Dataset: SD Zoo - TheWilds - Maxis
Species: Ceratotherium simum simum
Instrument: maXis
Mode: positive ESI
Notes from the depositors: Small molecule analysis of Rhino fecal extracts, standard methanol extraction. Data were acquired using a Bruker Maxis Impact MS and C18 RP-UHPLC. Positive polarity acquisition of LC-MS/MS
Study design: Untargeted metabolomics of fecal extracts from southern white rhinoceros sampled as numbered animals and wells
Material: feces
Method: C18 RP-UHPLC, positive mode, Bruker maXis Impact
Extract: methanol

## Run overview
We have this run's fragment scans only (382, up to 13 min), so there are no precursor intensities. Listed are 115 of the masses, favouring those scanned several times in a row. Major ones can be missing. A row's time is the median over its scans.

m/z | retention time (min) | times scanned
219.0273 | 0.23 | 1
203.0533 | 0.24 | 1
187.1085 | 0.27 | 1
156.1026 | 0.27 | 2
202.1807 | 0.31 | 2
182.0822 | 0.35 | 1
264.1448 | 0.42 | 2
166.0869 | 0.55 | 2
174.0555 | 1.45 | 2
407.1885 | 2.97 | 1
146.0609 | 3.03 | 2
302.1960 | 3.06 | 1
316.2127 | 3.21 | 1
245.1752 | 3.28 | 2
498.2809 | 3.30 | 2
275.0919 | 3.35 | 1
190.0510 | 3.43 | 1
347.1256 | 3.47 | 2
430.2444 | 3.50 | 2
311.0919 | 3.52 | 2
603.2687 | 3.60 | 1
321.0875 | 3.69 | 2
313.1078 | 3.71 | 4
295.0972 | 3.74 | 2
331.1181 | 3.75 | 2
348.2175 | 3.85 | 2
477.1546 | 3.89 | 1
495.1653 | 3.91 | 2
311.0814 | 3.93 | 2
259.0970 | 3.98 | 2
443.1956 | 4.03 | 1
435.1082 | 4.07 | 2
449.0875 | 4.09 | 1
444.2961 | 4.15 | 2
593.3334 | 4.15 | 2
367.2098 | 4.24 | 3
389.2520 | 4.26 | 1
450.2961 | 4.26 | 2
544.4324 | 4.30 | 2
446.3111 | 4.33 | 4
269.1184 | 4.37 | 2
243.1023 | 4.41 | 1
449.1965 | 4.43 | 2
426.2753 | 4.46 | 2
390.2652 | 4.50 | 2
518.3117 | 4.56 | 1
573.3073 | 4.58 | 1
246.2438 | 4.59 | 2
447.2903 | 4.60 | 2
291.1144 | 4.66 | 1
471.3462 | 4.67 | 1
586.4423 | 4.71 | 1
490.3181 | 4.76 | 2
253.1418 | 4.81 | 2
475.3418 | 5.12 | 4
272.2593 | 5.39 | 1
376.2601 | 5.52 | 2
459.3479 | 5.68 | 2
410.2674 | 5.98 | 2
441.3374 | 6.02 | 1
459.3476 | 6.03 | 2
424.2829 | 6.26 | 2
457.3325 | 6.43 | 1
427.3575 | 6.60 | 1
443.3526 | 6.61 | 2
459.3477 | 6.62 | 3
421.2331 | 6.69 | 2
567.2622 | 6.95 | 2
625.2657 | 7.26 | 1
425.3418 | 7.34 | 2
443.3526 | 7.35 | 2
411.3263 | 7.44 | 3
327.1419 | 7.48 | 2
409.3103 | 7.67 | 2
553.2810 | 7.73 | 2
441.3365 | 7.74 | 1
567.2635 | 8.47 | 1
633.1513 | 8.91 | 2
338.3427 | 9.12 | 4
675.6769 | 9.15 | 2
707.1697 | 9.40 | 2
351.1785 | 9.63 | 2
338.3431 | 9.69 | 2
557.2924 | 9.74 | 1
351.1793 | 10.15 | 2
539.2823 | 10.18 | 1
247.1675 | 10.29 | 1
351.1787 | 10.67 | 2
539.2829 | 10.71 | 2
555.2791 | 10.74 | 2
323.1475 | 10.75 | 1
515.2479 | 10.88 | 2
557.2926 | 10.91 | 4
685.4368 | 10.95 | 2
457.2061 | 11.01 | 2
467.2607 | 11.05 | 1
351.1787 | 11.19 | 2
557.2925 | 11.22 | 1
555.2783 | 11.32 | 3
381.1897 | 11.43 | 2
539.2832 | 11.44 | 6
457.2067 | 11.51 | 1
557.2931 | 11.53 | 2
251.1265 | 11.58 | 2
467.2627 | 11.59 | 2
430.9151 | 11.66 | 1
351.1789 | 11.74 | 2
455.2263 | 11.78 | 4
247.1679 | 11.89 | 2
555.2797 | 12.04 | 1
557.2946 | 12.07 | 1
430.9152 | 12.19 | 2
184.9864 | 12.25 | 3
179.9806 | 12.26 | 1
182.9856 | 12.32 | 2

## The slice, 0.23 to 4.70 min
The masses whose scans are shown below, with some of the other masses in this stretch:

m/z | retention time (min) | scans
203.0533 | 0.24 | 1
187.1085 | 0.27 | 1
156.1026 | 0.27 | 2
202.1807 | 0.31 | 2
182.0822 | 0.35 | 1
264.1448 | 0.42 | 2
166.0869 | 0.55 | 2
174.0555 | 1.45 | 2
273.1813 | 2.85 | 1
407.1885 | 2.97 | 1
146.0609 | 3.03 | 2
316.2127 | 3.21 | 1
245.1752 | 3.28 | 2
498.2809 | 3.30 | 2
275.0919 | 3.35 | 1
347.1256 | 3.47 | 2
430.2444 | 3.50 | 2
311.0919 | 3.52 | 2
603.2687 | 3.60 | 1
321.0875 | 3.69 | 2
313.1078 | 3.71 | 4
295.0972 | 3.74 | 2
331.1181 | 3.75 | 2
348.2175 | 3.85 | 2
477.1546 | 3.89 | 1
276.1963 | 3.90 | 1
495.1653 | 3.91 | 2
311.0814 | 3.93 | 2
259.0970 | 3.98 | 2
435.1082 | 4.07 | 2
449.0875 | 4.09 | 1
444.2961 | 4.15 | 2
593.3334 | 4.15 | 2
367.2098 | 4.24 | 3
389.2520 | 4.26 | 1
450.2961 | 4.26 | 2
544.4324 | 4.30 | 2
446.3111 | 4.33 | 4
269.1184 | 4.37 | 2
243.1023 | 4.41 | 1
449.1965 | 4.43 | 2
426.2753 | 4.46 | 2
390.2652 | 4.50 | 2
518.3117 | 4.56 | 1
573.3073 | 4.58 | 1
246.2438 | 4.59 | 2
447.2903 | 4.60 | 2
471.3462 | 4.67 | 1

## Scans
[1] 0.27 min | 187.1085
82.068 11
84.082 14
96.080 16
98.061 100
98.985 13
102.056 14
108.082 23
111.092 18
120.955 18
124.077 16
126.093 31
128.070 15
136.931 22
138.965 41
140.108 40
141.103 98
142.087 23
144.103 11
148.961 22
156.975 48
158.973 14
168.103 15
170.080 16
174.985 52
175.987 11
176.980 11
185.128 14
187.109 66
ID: Composition C8H15N2O3+; not identified further.

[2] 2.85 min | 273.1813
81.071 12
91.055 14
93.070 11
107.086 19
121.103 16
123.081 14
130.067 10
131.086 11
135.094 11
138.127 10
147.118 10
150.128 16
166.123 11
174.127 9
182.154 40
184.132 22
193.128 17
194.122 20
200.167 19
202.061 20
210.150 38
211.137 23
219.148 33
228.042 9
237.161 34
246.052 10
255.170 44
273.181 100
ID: Tentative composition C13H25N2O4+. (p = 0.74).
Assigned peaks: 81.071 = C6H9+ | 91.055 = C7H7+ | 93.070 = C7H9+ | 107.086 = C8H11+ | 123.081 = C8H11O+ | 131.086 = C10H11+ | 138.127 = C9H16N+ | 147.118 = C11H15+ | 150.128 = C10H16N+ | 166.123 = C10H16NO+ | 182.154 = C11H20NO+ (C2H5NO3 lost) | 200.167 = C11H22NO2+ (C2H3NO2 lost) | 210.150 = C12H20NO2+ (CH5NO2 lost) | 237.161 = C13H21N2O2+ (2 H2O lost) | 255.170 = C13H23N2O3+ (H2O lost) | 273.181 = C13H25N2O4+ precursor

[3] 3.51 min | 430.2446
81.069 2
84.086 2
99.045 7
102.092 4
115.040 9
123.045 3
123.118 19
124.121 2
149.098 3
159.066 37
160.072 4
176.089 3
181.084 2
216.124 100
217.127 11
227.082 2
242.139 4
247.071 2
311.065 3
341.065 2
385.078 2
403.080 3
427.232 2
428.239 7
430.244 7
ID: Likely COC(=O)CCC(=O)OCCN1C(C)(C)CC(OC(=O)CCC(=O)OC)CC1(C)C (C21H35NO8, [M+H]+). (p = 0.77). Class: Carboxylic acids and derivatives.
Ranked candidates for C21H35NO8 [M+H]+: COC(=O)CCC(=O)OCCN1C(C)(C)CC(OC(=O)CCC(=O)OC)CC1(C)C, p=0.77 | other, p=0.23
Assigned peaks: 99.045 = C5H7O2+ | 102.092 = C5H12NO+ | 115.040 = C5H7O3+ (piece *C(=O)CCC(=O)OC) | 123.118 = C9H15+ | 159.066 = C7H11O4+ (piece *CCOC(=O)CCC(=O)OC) | 216.124 = C10H18NO4+ | 242.139 = C12H20NO4+

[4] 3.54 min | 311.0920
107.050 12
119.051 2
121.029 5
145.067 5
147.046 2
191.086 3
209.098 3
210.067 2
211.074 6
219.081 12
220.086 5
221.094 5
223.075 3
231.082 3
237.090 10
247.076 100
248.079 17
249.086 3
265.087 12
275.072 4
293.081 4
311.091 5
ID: C18H15O5+; most likely C18H14O5 as [M+H]+. No structure assigned. (p = 0.88).
Assigned peaks: 107.050 = C7H7O+ | 121.029 = C7H5O2+ | 145.067 = C10H9O+ | 219.081 = C16H11O+ (C2H4O4 lost) | 237.090 = C16H13O2+ (C2H2O3 lost) | 247.076 = C17H11O2+ (CH2O2 + H2O lost) | 265.087 = C17H13O3+ (CH2O2 lost) | 275.072 = C18H11O3+ (2 H2O lost) | 311.091 = C18H15O5+ precursor

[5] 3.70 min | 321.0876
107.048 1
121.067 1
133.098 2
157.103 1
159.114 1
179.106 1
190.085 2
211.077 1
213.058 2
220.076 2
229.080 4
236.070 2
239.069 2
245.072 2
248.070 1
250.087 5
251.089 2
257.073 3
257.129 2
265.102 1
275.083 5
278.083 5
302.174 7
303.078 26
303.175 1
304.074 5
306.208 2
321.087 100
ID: C18H13N2O4+; most likely C18H12N2O4 as [M+H]+. No structure assigned. (p = 0.89).
Assigned peaks: 211.077 = C14H11O2+ | 220.076 = C15H10NO+ | 236.070 = C15H10NO2+ (C3H3NO2 lost) | 245.072 = C16H9N2O+ (C2H4O3 lost) | 250.087 = C16H12NO2+ (C2HNO2 lost) | 257.073 = C17H9N2O+ (CH2O2 + H2O lost) | 275.083 = C17H11N2O2+ (CH2O2 lost) | 278.083 = C17H12NO3+ (HNCO lost) | 303.078 = C18H11N2O3+ (H2O lost) | 321.087 = C18H13N2O4+ precursor

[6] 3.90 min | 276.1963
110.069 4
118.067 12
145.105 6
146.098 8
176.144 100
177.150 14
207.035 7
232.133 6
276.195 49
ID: Composition C17H26NO2+; not identified further. (p = 0.99).
Assigned peaks: 118.067 = C8H8N+ | 146.098 = C10H12N+ | 176.144 = C12H18N+ | 232.133 = C14H18NO2+ (C3H8 lost) | 276.195 = C17H26NO2+ precursor

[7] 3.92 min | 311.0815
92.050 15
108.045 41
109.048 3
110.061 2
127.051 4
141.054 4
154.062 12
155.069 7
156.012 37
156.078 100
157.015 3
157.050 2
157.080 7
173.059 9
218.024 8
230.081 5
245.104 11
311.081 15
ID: Likely Sulfadimethoxine, COc1cc(NS(=O)(=O)c2ccc(N)cc2)nc(OC)n1 (C12H14N4O4S, [M+H]+). (p = 0.79). Class: Benzene and substituted derivatives.
Ranked candidates for C12H14N4O4S [M+H]+: Sulfadimethoxine, COc1cc(NS(=O)(=O)c2ccc(N)cc2)nc(OC)n1, p=0.79 | sulphamoprine, COc1cc(OC)nc(NS(=O)(=O)c2ccc(N)cc2)n1, p=0.09 | Sulfadoxine, COc1ncnc(NS(=O)(=O)c2ccc(N)cc2)c1OC, p=0.05 | other, p=0.07
Assigned peaks: 92.050 = C6H6N+ (piece *c1ccc(N)cc1) | 108.045 = C6H6NO+ | 127.051 = C5H7N2O2+ | 154.062 = C6H8N3O2+ (piece *Nc1cc(OC)nc(OC)n1) | 156.012 = C6H6NO2S+ (piece *S(=O)(=O)c1ccc(N)cc1) | 156.078 = C6H10N3O2+ (piece *Nc1cc(OC)nc(OC)n1) | 218.024 = C6H8N3O4S+ (piece *S(=O)(=O)Nc1cc(OC)nc(OC)n1) | 245.104 = C12H13N4O2+ (H2O2S lost) | 311.081 = C12H15N4O4S+ precursor

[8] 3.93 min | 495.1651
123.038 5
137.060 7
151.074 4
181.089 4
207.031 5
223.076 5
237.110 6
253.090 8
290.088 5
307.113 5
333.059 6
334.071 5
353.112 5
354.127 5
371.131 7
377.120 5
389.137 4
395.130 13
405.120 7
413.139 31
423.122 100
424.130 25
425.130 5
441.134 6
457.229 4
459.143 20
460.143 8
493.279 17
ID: Tentative composition C27H27O9+. (p = 0.52).
Assigned peaks: 207.031 = C10H7O5+ | 223.076 = C15H11O2+ | 333.059 = C16H13O8+ | 371.131 = C24H19O4+ | 377.120 = C26H17O3+ | 395.130 = C26H19O4+ | 405.120 = C20H21O9+ (C7H6 lost) | 413.139 = C26H21O5+ | 423.122 = C27H19O5+ | 441.134 = C27H21O6+ (3 H2O lost) | 459.143 = C27H23O7+ (2 H2O lost)

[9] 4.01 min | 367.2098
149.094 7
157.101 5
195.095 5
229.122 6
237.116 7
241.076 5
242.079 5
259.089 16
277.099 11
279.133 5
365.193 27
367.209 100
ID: Tentative composition C18H32NaO6+. This scan alone may not settle the call.

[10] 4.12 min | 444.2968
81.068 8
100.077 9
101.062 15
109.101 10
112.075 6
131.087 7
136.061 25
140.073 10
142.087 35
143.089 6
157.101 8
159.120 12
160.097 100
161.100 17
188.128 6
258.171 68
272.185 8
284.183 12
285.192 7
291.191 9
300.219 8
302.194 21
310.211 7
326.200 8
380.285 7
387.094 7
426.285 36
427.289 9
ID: Tentative composition C23H42NO7+. This spectrum alone may not be enough to confirm it. (p = 0.63).
Assigned peaks: 101.062 = C5H9O2+ | 109.101 = C8H13+ | 131.087 = C10H11+ | 157.101 = C12H13+ | 160.097 = C7H14NO3+ | 188.128 = C9H18NO3+ | 258.171 = C13H24NO4+ | 272.185 = C14H26NO4+ | 300.219 = C16H30NO4+ | 326.200 = C17H28NO5+ | 380.285 = C22H38NO4+ (CH2O2 + H2O lost) | 426.285 = C23H40NO6+ (H2O lost)

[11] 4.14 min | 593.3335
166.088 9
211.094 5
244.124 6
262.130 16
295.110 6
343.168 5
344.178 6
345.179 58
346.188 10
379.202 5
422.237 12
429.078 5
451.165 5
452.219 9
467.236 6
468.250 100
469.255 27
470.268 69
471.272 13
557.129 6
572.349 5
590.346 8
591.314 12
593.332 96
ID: [M+H]+ of C33H44N4O6; best candidate, uncertain: Urobilinogen, CCC1=C(C)C(Cc2[nH]c(Cc3[nH]c(CC4NC(=O)C(C)=C4CC)c(C)c3CCC(=O)O)c(CCC(=O)O)c2C)NC1=O. (p = 0.57). Class: Tetrapyrroles and derivatives.
Ranked candidates for C33H44N4O6 [M+H]+: Urobilinogen, CCC1=C(C)C(Cc2[nH]c(Cc3[nH]c(CC4NC(=O)C(C)=C4CC)c(C)c3CCC(=O)O)c(CCC(=O)O)c2C)NC1=O, p=0.57 | CCC=C(C)C(Cc1[nH]c(C=C2N=C(CC3NC(=O)C(C)=C3CC)C(C)=C2CCC(=O)O)c(CCC(=O)O)c1C)NC=O, p=0.04 | CCC1=C(C)C(Cc2[nH]c(Cc3[nH]c(CC4NC(=O)C(CC)=C4C)c(C)c3CCC(=O)O)c(CCC(=O)O)c2C)NC1=O, p=0.04 | other, p=0.35
Assigned peaks: 166.088 = C9H12NO2+ | 211.094 = C6H15N2O6+ | 262.130 = C11H20NO6+ | 295.110 = C17H15N2O3+ | 344.178 = C22H22N3O+ | 345.179 = C14H25N4O6+ | 422.237 = C26H32NO4+ | 451.165 = C23H23N4O6+ | 452.219 = C25H30N3O5+ | 467.236 = C30H31N2O3+ | 468.250 = C26H34N3O5+ | 593.332 = C33H45N4O6+ precursor

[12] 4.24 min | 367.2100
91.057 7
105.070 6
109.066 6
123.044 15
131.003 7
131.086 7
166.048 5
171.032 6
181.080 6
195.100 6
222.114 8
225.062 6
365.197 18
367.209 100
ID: Tentative composition C18H32NaO6+. This scan alone may not settle the call.

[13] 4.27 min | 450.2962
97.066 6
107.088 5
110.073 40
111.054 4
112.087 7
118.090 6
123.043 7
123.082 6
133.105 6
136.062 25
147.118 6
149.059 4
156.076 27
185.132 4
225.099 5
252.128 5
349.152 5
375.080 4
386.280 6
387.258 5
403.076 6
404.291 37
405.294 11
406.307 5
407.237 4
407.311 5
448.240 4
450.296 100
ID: Tentative composition C24H40N3O5+. (p = 0.55). Class: Carboxylic acids and derivatives.
Assigned peaks: 97.066 = C6H9O+ | 110.073 = C5H8N3+ | 112.087 = C5H10N3+ | 123.082 = C8H11O+ | 136.062 = C4H10NO4+ | 147.118 = C11H15+ | 386.280 = C23H36N3O2+ (CH2O2 + H2O lost) | 404.291 = C23H38N3O3+ (CH2O2 lost) | 406.307 = C23H40N3O3+ (CO2 lost) | 450.296 = C24H40N3O5+ precursor

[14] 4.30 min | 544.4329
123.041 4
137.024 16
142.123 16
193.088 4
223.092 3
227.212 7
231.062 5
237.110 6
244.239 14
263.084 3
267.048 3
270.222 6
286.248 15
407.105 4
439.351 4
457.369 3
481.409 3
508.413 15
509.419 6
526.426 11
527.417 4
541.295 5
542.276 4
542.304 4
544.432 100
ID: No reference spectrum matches. No confident formula. Losses from the precursor: H2O to 526.426, 2 H2O to 508.413.

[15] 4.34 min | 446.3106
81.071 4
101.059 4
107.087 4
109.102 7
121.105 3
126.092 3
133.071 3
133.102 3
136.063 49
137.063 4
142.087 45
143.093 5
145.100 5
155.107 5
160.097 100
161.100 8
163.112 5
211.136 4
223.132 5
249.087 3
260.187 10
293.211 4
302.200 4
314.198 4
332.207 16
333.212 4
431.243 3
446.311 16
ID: Tentative composition C23H44NO7+. (p = 0.54).
Ranked candidates for C23H43NO7 [M+H]+: CCC1CCC(C)C(OC2C(C)CC(C)C(OC3OCC(C)(O)C(NC)C3O)C2O)O1, p=0.33 | other, p=0.67
Assigned peaks: 109.102 = C8H13+ | 142.087 = C7H12NO2+ | 155.107 = C9H15O2+ | 160.097 = C7H14NO3+ | 163.112 = C11H15O+ | 260.187 = C13H26NO4+ | 332.207 = C16H30NO6+ | 446.311 = C23H44NO7+ precursor

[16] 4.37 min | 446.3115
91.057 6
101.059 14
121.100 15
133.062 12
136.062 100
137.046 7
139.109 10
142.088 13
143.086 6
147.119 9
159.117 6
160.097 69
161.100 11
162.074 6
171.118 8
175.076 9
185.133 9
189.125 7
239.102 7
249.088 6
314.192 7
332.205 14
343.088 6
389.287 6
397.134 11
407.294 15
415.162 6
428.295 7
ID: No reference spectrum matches. No confident formula. Fragments with one fitting formula: 171.118 C13H15+, 143.086 C11H11+.

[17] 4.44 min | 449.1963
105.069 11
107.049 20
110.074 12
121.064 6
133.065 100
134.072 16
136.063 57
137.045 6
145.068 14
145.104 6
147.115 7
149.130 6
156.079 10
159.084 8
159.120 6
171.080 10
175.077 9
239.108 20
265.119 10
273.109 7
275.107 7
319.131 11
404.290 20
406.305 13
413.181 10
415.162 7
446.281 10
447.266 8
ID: C27H29O6+; most likely C27H28O6 as [M+H]+. No structure assigned. This scan alone may not settle the call. (p = 0.84).
Assigned peaks: 107.049 = C7H7O+ | 133.065 = C9H9O+ | 137.045 = C4H9O5+ | 171.080 = C12H11O+ | 175.077 = C11H11O2+ | 239.108 = C16H15O2+ | 275.107 = C19H15O2+

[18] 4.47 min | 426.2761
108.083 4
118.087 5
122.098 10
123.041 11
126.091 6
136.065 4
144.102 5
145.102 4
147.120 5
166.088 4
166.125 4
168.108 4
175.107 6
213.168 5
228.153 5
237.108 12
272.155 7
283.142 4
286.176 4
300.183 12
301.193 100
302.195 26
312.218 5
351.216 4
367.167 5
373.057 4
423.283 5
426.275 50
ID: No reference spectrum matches. No confident formula. Fragments with one fitting formula: 122.098 C8H12N+, 118.087 C5H12NO2+.

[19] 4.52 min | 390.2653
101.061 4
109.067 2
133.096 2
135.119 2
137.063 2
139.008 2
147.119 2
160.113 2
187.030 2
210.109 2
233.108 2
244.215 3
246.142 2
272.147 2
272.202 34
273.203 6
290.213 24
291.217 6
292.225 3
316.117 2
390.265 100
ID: C23H36NO4+; most likely C23H35NO4 as [M+H]+. No structure assigned. This scan alone may not settle the call. (p = 0.73).
Assigned peaks: 101.061 = C5H9O2+ | 109.067 = C7H9O+ | 160.113 = C11H14N+ | 272.202 = C18H26NO+ | 290.213 = C18H28NO2+ | 390.265 = C23H36NO4+ precursor

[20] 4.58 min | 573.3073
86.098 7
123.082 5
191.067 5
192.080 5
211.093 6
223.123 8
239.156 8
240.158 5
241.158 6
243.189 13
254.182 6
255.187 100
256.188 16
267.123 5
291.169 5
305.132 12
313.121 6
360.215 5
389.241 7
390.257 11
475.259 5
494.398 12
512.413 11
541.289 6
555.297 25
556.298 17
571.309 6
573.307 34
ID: Formula only (level 4): C27H35F3N10O, [M+H]+.
Assigned peaks: 86.098 = C5H12N+ | 123.082 = C8H11O+ | 191.067 = C12H9F2+ | 254.182 = C9H22F2N5O+ | 475.259 = C23H30F3N8+ (C4H6N2O lost) | 555.297 = C27H34F3N10+ (H2O lost) | 573.307 = C27H36F3N10O+ precursor

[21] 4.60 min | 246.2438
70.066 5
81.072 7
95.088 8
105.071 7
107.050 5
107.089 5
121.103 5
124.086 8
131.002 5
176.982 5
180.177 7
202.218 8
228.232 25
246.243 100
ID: Tentative composition C14H32NO2+.

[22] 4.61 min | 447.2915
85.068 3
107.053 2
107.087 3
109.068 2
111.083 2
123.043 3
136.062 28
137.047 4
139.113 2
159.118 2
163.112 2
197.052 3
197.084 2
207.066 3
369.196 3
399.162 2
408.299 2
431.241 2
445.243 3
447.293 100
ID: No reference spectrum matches. No confident formula. Fragments with one fitting formula: 159.118 C12H15+, 107.087 C8H11+.

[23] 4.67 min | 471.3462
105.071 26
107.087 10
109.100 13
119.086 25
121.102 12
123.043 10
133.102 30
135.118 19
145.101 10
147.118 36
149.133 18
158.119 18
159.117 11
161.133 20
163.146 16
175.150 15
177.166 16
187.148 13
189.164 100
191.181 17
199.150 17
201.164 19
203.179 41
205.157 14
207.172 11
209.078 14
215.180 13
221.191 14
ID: C30H47O4+; most likely C30H46O4 as [M+H]+. No structure assigned. (p = 0.94). Class: Prenol lipids.
Assigned peaks: 105.071 = C8H9+ | 107.087 = C8H11+ | 119.086 = C9H11+ | 121.102 = C9H13+ | 133.102 = C10H13+ | 135.118 = C10H15+ | 145.101 = C11H13+ | 147.118 = C11H15+ | 149.133 = C11H17+ | 159.117 = C12H15+ | 161.133 = C12H17+ | 175.150 = C13H19+ | 177.166 = C13H21+ | 187.148 = C14H19+ | 189.164 = C14H21+ | 191.181 = C14H23+ | 199.150 = C15H19+ | 201.164 = C15H21+ | 203.179 = C15H23+ | 215.180 = C16H23+ | 221.191 = C15H25O+

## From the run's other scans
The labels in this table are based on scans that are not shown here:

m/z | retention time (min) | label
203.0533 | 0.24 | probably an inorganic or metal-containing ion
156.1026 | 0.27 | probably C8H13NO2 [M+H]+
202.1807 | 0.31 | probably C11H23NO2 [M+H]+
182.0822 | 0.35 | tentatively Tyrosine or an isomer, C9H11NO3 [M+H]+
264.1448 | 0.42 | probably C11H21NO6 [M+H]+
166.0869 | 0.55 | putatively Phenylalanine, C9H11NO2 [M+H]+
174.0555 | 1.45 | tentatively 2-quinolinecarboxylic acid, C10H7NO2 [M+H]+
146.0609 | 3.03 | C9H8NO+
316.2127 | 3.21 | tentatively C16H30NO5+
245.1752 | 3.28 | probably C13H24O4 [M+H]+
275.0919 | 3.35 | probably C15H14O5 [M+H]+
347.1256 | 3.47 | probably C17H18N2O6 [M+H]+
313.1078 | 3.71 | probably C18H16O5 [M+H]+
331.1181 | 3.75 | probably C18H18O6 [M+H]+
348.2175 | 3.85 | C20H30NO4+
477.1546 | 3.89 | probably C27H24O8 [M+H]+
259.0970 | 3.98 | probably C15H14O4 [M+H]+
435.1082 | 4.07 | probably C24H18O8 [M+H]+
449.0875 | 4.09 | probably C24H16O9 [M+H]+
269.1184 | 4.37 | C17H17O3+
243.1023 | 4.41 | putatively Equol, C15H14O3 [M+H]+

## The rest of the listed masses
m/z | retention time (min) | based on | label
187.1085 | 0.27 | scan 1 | probably C8H15N2O3+
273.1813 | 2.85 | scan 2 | tentatively C13H25N2O4+
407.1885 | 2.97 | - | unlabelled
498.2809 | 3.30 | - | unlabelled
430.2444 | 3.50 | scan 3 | likely COC(=O)CCC(=O)OCCN1C(C)(C)CC(OC(=O)CCC(=O)OC)CC1(C)C, C21H35NO8 [M+H]+, usually a lab contaminant
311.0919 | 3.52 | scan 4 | probably C18H14O5 [M+H]+
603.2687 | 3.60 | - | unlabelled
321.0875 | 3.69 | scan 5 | probably C18H12N2O4 [M+H]+
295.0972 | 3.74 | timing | probably [M+H-2H2O]+ of the molecule that gives 331.1181 (C18H18O6)
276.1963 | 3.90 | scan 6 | C17H26NO2+
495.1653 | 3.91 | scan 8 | tentatively C27H27O9+
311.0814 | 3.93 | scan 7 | likely Sulfadimethoxine, C12H14N4O4S [M+H]+, often an added standard
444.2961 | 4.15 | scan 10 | tentatively C23H42NO7+
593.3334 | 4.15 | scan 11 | tentatively Urobilinogen, C33H44N4O6 [M+H]+
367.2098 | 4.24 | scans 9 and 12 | tentatively C18H32NaO6+
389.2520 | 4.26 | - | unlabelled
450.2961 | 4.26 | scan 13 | tentatively C24H40N3O5+
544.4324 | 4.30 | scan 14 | unlabelled
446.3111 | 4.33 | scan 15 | tentatively C23H44NO7+
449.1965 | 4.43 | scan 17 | probably C27H28O6 [M+H]+
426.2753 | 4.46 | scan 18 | unlabelled
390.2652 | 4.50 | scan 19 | probably C23H35NO4 [M+H]+
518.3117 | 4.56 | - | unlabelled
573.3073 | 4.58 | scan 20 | probably C27H35F3N10O [M+H]+
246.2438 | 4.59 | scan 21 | tentatively C14H32NO2+
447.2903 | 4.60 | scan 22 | unlabelled
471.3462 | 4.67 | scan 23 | probably C30H46O4 [M+H]+

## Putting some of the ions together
- At 3.75 min, 2 masses probably come from one molecule, C18H18O6: 331.1181 [M+H]+ and 295.0972 [M+H-2H2O]+.